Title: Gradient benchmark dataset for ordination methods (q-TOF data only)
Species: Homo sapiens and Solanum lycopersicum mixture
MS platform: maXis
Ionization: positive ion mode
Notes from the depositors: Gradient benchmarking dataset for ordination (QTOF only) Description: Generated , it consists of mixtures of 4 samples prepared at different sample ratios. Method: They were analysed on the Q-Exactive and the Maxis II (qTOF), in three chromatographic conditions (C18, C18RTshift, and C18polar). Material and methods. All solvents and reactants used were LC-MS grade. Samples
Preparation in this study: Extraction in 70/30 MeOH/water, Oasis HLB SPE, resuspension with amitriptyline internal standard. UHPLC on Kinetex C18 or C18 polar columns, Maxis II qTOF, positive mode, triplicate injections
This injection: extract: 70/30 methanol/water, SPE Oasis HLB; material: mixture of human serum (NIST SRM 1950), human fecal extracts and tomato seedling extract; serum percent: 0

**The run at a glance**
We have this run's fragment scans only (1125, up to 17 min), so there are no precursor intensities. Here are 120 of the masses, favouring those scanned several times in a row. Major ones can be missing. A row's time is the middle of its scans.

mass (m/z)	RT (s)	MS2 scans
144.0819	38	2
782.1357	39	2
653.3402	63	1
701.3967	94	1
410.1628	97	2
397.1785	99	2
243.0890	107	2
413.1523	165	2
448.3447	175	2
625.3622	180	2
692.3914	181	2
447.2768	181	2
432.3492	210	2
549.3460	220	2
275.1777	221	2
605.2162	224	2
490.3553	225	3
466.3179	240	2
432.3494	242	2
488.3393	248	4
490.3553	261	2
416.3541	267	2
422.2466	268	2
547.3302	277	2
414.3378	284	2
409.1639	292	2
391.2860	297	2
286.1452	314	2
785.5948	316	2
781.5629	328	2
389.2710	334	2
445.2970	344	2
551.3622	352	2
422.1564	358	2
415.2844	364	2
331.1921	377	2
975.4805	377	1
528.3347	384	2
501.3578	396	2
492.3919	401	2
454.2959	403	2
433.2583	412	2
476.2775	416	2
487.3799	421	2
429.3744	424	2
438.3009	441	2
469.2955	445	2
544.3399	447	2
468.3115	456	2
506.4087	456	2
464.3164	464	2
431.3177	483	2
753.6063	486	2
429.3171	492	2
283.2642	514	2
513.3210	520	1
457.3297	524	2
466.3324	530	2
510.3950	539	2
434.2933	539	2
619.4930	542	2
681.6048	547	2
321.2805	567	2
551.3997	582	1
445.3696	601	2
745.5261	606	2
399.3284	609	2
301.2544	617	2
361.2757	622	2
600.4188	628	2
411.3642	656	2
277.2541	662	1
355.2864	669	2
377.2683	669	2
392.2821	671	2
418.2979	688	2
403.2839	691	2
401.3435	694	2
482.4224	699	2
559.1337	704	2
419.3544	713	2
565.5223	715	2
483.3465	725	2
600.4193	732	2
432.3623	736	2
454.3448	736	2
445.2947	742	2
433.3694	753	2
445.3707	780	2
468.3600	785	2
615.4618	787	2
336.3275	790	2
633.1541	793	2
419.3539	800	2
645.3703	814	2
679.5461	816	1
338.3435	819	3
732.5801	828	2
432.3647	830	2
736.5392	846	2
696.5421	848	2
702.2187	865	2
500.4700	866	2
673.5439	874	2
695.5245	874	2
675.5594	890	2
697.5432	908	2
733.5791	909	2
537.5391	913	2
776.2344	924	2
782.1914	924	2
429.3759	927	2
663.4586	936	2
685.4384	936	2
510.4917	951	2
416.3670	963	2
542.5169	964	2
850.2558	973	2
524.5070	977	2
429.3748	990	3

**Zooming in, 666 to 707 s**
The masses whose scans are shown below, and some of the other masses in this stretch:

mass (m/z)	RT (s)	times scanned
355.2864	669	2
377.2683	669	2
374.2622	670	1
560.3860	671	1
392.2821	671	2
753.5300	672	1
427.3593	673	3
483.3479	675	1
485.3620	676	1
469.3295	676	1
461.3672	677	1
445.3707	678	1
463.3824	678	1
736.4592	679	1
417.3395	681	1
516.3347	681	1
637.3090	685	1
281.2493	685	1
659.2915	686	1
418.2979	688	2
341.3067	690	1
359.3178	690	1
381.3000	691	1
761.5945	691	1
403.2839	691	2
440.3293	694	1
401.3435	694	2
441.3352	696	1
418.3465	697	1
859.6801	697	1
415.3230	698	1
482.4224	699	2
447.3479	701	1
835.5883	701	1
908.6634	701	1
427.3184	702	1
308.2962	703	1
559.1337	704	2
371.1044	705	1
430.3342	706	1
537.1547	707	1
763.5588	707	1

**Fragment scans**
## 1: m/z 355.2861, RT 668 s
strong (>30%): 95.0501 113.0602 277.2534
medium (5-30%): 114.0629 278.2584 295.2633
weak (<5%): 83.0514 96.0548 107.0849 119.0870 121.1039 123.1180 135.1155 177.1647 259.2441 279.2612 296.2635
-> Likely formula C21H38O4 ([M+H]+, ion C21H39O4+). Confidence 0.95.
Fragment ions: 95.0501 C6H7O+ | 113.0602 C6H9O2+ | 277.2534 C19H33O+ | 295.2633 C19H35O2+
Chance of each structure for C21H38O4 [M+H]+: Persenone B, CCCCCCCCCCCCCC=CC(=O)CC(O)COC(C)=O (0.38) | [(2R,3R,4R)-2-methyl-5-oxo-4-tetradecyloxolan-3-yl] acetate, CCCCCCCCCCCCCCC1C(=O)OC(C)C1OC(C)=O (0.04) | 7-(2-hydroxytetradecyl)-2,6-dioxabicyclo[3.3.1]nonan-3-one, CCCCCCCCCCCCC(O)CC1CC2CC(CC(=O)O2)O1 (0.03) | none of these (0.55)

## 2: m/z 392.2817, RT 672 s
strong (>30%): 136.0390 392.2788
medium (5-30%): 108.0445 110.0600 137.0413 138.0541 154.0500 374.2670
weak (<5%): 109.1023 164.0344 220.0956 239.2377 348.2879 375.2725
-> [M+H]+ of C23H37NO4; probably 5-(hexadecanoylamino)-2-hydroxybenzoic acid, CCCCCCCCCCCCCCCC(=O)Nc1ccc(O)c(C(=O)O)c1 or a near isomer. Confidence 0.75.
Fragment ions: 108.0445 C6H6NO+ | 110.0600 C6H8NO+ | 136.0390 C7H6NO2+ | 138.0541 C7H8NO2+ | 154.0500 C7H8NO3+ | 374.2670 C23H36NO3+ | 392.2788 C23H38NO4+ (precursor)

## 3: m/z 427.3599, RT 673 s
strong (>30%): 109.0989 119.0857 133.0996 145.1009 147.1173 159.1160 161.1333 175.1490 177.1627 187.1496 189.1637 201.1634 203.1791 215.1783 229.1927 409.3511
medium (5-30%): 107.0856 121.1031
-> Composition C29H47O2+; not identified further. Confidence 1.00.
Fragment ions: 107.0856 C8H11+ | 119.0857 C9H11+ | 145.1009 C11H13+ | 147.1173 C11H15+ | 159.1160 C12H15+ | 161.1333 C12H17+ | 175.1490 C13H19+ | 189.1637 C14H21+ | 201.1634 C15H21+ | 203.1791 C15H23+ | 215.1783 C16H23+

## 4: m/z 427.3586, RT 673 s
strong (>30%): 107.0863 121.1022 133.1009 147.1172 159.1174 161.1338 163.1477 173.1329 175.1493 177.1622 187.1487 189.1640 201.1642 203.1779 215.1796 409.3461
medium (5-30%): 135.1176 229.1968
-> Composition C29H47O2+; not identified further. Confidence 1.00.
Fragment ions: 107.0863 C8H11+ | 121.1022 C9H13+ | 133.1009 C10H13+ | 135.1176 C10H15+ | 147.1172 C11H15+ | 159.1174 C12H15+ | 163.1477 C12H19+ | 173.1329 C13H17+ | 175.1493 C13H19+ | 187.1487 C14H19+ | 189.1640 C14H21+ | 201.1642 C15H21+ | 215.1796 C16H23+ | 409.3461 C29H45O+

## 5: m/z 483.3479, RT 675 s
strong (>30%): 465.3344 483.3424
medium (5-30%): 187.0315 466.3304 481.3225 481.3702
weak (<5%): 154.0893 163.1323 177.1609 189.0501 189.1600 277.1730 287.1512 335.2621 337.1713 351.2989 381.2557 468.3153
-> Likely formula C29H48O4 ([M+Na]+, ion C29H48NaO4+). Confidence 0.75. Likely class: Prenol lipids. Another ion of the same compound would help confirm this.
Fragment ions: 163.1323 C8H19O3+ | 465.3344 C29H46NaO3+ | 483.3424 C29H48NaO4+ (precursor)

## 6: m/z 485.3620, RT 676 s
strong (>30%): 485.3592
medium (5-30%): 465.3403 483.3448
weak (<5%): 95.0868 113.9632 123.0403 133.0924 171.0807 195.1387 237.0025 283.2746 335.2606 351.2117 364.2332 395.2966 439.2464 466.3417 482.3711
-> Composition C29H50NaO4+; not identified further. Another ion of the same compound would help confirm this.

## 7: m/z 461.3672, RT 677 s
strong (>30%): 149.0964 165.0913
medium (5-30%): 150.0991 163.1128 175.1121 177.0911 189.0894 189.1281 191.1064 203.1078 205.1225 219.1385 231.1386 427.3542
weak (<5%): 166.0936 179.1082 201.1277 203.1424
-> Comes out with scan 5, and the two masses fit one molecule, C29H48O4, as [M+Na]+ there and [M+H]+ here. So this ion is probably C29H49O4+.
Fragment ions: 149.0964 C10H13O+ | 163.1128 C11H15O+ | 165.0913 C10H13O2+ | 175.1121 C12H15O+ | 177.0911 C11H13O2+ | 189.1281 C13H17O+ | 191.1064 C12H15O2+ | 201.1277 C14H17O+ | 203.1078 C13H15O2+ | 203.1424 C14H19O+ | 205.1225 C13H17O2+ | 219.1385 C14H19O2+ | 231.1386 C15H19O2+
Chance of each structure for C29H48O4 [M+H]+: 13'-carboxy-alpha-tocopherol, Cc1c(C)c2c(c(C)c1O)CCC(C)(CCCC(C)CCCC(C)CCCC(C)C(=O)O)O2 (0.13) | Cc1c(C)c2c(c(C)c1O)CC1(OO1)C(C)(CCCC(C)CCCC(C)CCCC(C)C)O2 (0.08) | CCCC(Oc1c(C)c(C)c2c(c1C)CCC(C)(CCCC(C)CCCC(C)C)O2)C(=O)O (0.06) | none of these (0.73)

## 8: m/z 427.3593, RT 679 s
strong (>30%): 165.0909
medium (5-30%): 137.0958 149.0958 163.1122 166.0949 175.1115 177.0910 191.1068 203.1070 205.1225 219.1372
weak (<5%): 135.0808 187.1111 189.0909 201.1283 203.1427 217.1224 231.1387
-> Composition C29H47O2+; not identified further. Confidence 0.94.
Fragment ions: 137.0958 C9H13O+ | 149.0958 C10H13O+ | 163.1122 C11H15O+ | 165.0909 C10H13O2+ | 175.1115 C12H15O+ | 177.0910 C11H13O2+ | 187.1111 C13H15O+ | 189.0909 C12H13O2+ | 191.1068 C12H15O2+ | 203.1070 C13H15O2+ | 205.1225 C13H17O2+ | 219.1372 C14H19O2+
Chance of each structure for C29H46O2 [M+H]+: CC(C)=CCCC(C)=CCCC(C)CCCC1(C)CCc2c(C)c(O)c(C)c(C)c2O1 (0.46) | none of these (0.54)

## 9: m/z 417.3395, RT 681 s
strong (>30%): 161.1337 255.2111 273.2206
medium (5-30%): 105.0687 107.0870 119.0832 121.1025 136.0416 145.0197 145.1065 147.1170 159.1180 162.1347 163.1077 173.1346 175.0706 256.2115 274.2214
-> Likely formula C27H44O3 ([M+H]+, ion C27H45O3+). This scan alone may not settle the call. Confidence 0.81.
Fragment ions: 147.1170 C11H15+ | 255.2111 C19H27+ | 273.2206 C19H29O+
Chance of each structure for C27H44O3 [M+H]+: Tigogenin, CC1CCC2(OC1)OC1CC3C4CCC5CC(O)CCC5(C)C4CCC3(C)C1C2C (0.23) | CC1=C(CCC(C)CO)OC2CC3C4CCC5CC(O)CCC5(C)C4CCC3(C)C12 (0.10) | CC1CCC2(OC1)OC1CC3C4CCC5CCCCC5(C)C4CC(O)C3(C)C1C2C (0.06) | CC1CCC2(OC1)OC1CC3C4CCC5CCC(O)CC5(C)C4CCC3(C)C1C2C (0.03) | CC1COC2(CC3C(CC4C5CCC6CC(O)CCC6(C)C5CCC34C)O2)C(C)C1 (0.03) | none of these (0.55)

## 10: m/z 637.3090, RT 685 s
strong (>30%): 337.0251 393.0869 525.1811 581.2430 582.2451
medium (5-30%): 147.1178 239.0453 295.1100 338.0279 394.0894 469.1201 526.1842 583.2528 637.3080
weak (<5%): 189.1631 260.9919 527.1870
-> Ion formula probably C33H51O8P2+. Confidence 0.58.
Fragment ions: 147.1178 C11H15+ | 239.0453 C4H17O7P2+ | 295.1100 C15H20O4P+ | 393.0869 C15H23O8P2+ | 469.1201 C21H27O8P2+ | 525.1811 C25H35O8P2+ | 581.2430 C29H43O8P2+ | 637.3080 C33H51O8P2+ (precursor)
Chance of each structure for C33H50O8P2 [M+H]+: CC(C)(C)c1ccc(OP2(=O)OCC3(CO2)COP(=O)(Oc2ccc(C(C)(C)C)cc2C(C)(C)C)OC3)c(C(C)(C)C)c1 (0.47) | none of these (0.53)

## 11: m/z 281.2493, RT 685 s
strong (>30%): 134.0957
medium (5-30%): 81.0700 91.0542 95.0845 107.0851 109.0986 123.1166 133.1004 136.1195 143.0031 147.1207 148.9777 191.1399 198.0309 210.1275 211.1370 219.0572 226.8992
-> Ion formula probably C18H33O2+. Much of the strong signal is not assigned to this ion.

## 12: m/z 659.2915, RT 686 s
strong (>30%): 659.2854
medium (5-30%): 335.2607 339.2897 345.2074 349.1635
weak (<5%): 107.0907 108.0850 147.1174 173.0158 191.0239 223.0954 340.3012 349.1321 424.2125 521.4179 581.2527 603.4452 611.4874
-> Ion formula probably C37H40N4NaO6+. This scan alone may not settle the call. Confidence 0.62.
Fragment ions: 147.1174 C11H15+ | 335.2607 C24H33N+• | 424.2125 C25H30NO5+ | 659.2854 C37H40N4NaO6+ (precursor)
Chance of each structure for C37H40N4O6 [M+Na]+: C=CC1=C(C)C2=CC3=NC(=C(CC(=O)OC)C4=NC(=CC5=NC(=CC1=N2)C(C)=C5CC)C(C)=C4C(=O)OC)C(CCC(=O)OC)C3C (0.10) | C=Cc1c2[nH]c(c1C)C=C1NC(=C3c4[nH]c(c(C)c4C(=O)C3C(=O)OC)C=c3[nH]c(c(C=O)c3CC)=C2)C(CCC(=O)OCC)C1C (0.10) | none of these (0.80)

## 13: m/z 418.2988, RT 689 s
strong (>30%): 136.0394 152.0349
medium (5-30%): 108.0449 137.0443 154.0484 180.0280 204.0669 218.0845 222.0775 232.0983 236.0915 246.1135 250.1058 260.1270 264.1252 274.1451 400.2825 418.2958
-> Likely formula C25H39NO4 ([M+H]+, ion C25H40NO4+). Confidence 0.99.
Fragment ions: 108.0449 C6H6NO+ | 136.0394 C7H6NO2+ | 152.0349 C7H6NO3+ | 204.0669 C11H10NO3+ | 222.0775 C11H12NO4+ | 232.0983 C13H14NO3+ | 236.0915 C12H14NO4+ | 246.1135 C14H16NO3+ | 260.1270 C15H18NO3+ | 274.1451 C16H20NO3+ | 400.2825 C25H38NO3+ | 418.2958 C25H40NO4+ (precursor)

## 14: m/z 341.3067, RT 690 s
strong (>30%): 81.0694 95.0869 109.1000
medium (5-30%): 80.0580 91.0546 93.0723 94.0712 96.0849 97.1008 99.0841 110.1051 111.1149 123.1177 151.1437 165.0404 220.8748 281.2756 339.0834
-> Composition C21H41O3+; not identified further. This scan alone may not settle the call.

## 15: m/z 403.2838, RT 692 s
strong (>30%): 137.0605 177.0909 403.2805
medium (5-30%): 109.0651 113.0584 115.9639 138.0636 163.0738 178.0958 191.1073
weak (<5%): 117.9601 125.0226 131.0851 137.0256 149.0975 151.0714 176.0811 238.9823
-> Low-mass fragments fit 137.0605 C8H9O2+, 109.0651 C7H9O+. No formula scored well. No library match.

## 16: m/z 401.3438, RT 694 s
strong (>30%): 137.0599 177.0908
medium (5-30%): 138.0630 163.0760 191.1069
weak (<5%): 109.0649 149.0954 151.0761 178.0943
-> Composition C27H45O2+; not identified further. Confidence 0.99.
Fragment ions: 109.0649 C7H9O+ | 137.0599 C8H9O2+ | 163.0760 C10H11O2+ | 177.0908 C11H13O2+ | 191.1069 C12H15O2+

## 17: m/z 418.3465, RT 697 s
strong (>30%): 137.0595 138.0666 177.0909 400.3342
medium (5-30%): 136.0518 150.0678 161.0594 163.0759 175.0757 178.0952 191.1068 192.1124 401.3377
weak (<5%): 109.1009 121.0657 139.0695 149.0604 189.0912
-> Neutral losses: H2O to 400.3342. Formula candidates: C25H44N3O2+ 0.70. Top candidate: [M+H]+ of C25H43N3O2. Assuming C25H44N3O2+: fragments: 400.3342 C25H42N3O+, 192.1124 C10H14N3O+, 191.1068 C12H15O2+, 177.0909 C11H13O2+, 175.0757 C11H11O2+, 163.0759 C10H11O2+, 161.0594 C10H9O2+, 138.0666 C6H8N3O+, 137.0595 C8H9O2+, 109.1009 C8H13+. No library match.

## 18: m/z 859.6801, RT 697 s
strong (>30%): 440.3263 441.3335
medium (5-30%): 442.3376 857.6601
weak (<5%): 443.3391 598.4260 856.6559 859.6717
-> Ion formula probably C54H92NaO6+. Confidence 0.88.
Fragment ions: 441.3335 C27H46NaO3+ | 859.6717 C54H92NaO6+ (precursor)

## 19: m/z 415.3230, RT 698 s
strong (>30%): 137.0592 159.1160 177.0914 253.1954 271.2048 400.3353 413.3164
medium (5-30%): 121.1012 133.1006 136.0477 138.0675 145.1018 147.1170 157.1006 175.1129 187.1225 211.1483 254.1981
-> [M+H]+ of C27H42O3; probably diosgenin, CC1CCC2(OC1)OC1CC3C4CC=C5CC(O)CCC5(C)C4CCC3(C)C1C2C or a near isomer. Confidence 0.83.
Fragment ions: 121.1012 C9H13+ | 133.1006 C10H13+ | 137.0592 C8H9O2+ | 138.0675 C8H10O2+• | 145.1018 C11H13+ | 147.1170 C11H15+ | 157.1006 C12H13+ | 159.1160 C12H15+ | 175.1129 C12H15O+ | 177.0914 C11H13O2+ | 211.1483 C16H19+ | 253.1954 C19H25+ | 271.2048 C19H27O+
Chance of each structure for C27H42O3 [M+H]+: diosgenin, CC1CCC2(OC1)OC1CC3C4CC=C5CC(O)CCC5(C)C4CCC3(C)C1C2C (0.24) | Pseudodiosgenin, CC1=C(CCC(C)CO)OC2CC3C4CC=C5CC(O)CCC5(C)C4CCC3(C)C12 (0.15) | CC1CCC2(OC1)OC1CC3C4CC(O)C5CC=CCC5(C)C4CCC3(C)C1C2C (0.08) | CC1CCC2(OC1)OC1CC3C4CC=C5CC(O)CCC5(C)C4CCC3C1(C)C2C (0.05) | none of these (0.48)

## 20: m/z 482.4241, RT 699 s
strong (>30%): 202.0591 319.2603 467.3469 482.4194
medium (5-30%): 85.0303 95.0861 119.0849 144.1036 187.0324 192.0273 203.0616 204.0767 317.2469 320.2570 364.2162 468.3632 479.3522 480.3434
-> Low-mass fragments fit 119.0849 C9H11+, 95.0861 C7H11+. No formula scored well. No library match.

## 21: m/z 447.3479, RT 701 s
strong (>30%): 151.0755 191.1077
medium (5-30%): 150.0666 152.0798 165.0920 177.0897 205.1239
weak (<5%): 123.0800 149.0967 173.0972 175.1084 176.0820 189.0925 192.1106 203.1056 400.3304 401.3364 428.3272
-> Tentatively 13'-Carboxy-gamma-tocopherol, Cc1c(O)cc2c(c1C)OC(C)(CCCC(C)CCCC(C)CCCC(C)C(=O)O)CC2 or a related isomer (C28H46O4, [M+H]+). Confidence 0.51.
Fragment ions: 123.0800 C8H11O+ | 149.0967 C10H13O+ | 151.0755 C9H11O2+ | 165.0920 C10H13O2+ | 191.1077 C12H15O2+ | 203.1056 C13H15O2+

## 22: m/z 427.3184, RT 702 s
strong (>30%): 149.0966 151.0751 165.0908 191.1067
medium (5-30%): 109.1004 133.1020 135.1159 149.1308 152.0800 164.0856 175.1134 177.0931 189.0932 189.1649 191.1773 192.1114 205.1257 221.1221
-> Low-mass fragments fit 149.0966 C10H13O+, 133.1020 C10H13+, 109.1004 C8H13+. No formula scored well. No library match.

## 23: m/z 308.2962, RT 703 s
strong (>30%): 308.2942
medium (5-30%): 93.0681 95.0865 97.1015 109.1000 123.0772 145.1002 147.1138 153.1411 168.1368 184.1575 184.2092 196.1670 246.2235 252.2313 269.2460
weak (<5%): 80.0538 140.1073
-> Ion formula probably C20H38NO+.

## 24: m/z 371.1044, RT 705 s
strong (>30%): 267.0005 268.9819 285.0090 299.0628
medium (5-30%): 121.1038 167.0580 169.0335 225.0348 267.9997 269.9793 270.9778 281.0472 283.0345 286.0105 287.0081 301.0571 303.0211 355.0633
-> Likely siloxane background ion. Confidence 0.95.

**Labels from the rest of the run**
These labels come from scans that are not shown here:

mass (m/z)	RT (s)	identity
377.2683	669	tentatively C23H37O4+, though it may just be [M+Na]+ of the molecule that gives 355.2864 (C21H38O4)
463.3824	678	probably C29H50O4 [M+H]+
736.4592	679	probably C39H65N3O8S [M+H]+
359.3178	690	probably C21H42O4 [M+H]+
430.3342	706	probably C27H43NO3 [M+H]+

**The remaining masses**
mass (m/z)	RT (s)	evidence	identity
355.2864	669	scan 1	probably C21H38O4 [M+H]+
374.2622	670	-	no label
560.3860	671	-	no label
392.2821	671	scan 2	likely 5-(hexadecanoylamino)-2-hydroxybenzoic acid or an isomer, C23H37NO4 [M+H]+
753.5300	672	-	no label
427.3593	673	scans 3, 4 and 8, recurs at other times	C29H47O2+ (perhaps background, or a peak's tail)
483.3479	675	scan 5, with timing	probably [M+Na]+ of the molecule that gives 461.3672 (C29H48O4)
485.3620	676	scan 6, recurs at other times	probably C29H50NaO4+ (perhaps background, or a peak's tail)
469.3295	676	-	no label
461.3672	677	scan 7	probably C29H48O4 [M+H]+
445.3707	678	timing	probably [M+H-H2O]+ of the molecule that gives 463.3824 (C29H50O4)
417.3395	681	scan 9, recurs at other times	probably C27H44O3 [M+H]+ (perhaps background, or a peak's tail)
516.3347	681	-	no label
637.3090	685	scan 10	tentatively C33H51O8P2+
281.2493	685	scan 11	tentatively C18H33O2+ (the spectrum may be mixed)
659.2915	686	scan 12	tentatively C37H40N4NaO6+
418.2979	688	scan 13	probably C25H39NO4 [M+H]+
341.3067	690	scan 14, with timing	probably [M+H-H2O]+ of the molecule that gives 359.3178 (C21H42O4)
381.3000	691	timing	probably [M+Na]+ of the molecule that gives 359.3178 (C21H42O4)
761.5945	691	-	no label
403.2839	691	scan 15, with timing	probably [M+2Na-H]+ of the molecule that gives 359.3178 (C21H42O4)
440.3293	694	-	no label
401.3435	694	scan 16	C27H45O2+
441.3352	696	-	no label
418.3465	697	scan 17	no label
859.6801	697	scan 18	tentatively C54H92NaO6+
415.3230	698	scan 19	likely diosgenin or an isomer, C27H42O3 [M+H]+
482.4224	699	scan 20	no label
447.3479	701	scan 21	tentatively 13'-Carboxy-gamma-tocopherol or an isomer, C28H46O4 [M+H]+
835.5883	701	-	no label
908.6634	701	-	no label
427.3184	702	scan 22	no label
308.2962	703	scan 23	tentatively C20H38NO+
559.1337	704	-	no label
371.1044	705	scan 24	probably a siloxane background ion
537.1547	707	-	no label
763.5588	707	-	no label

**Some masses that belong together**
- At 677 s, 2 masses probably come from one molecule, C29H48O4: 461.3672 [M+H]+ and 483.3479 [M+Na]+.
- At 678 s, 2 masses probably come from one molecule, C29H50O4: 463.3824 [M+H]+ and 445.3707 [M+H-H2O]+.
- At 690 s, 4 masses probably come from one molecule, C21H42O4: 359.3178 [M+H]+, 381.3000 [M+Na]+, 341.3067 [M+H-H2O]+ and 403.2839 [M+2Na-H]+.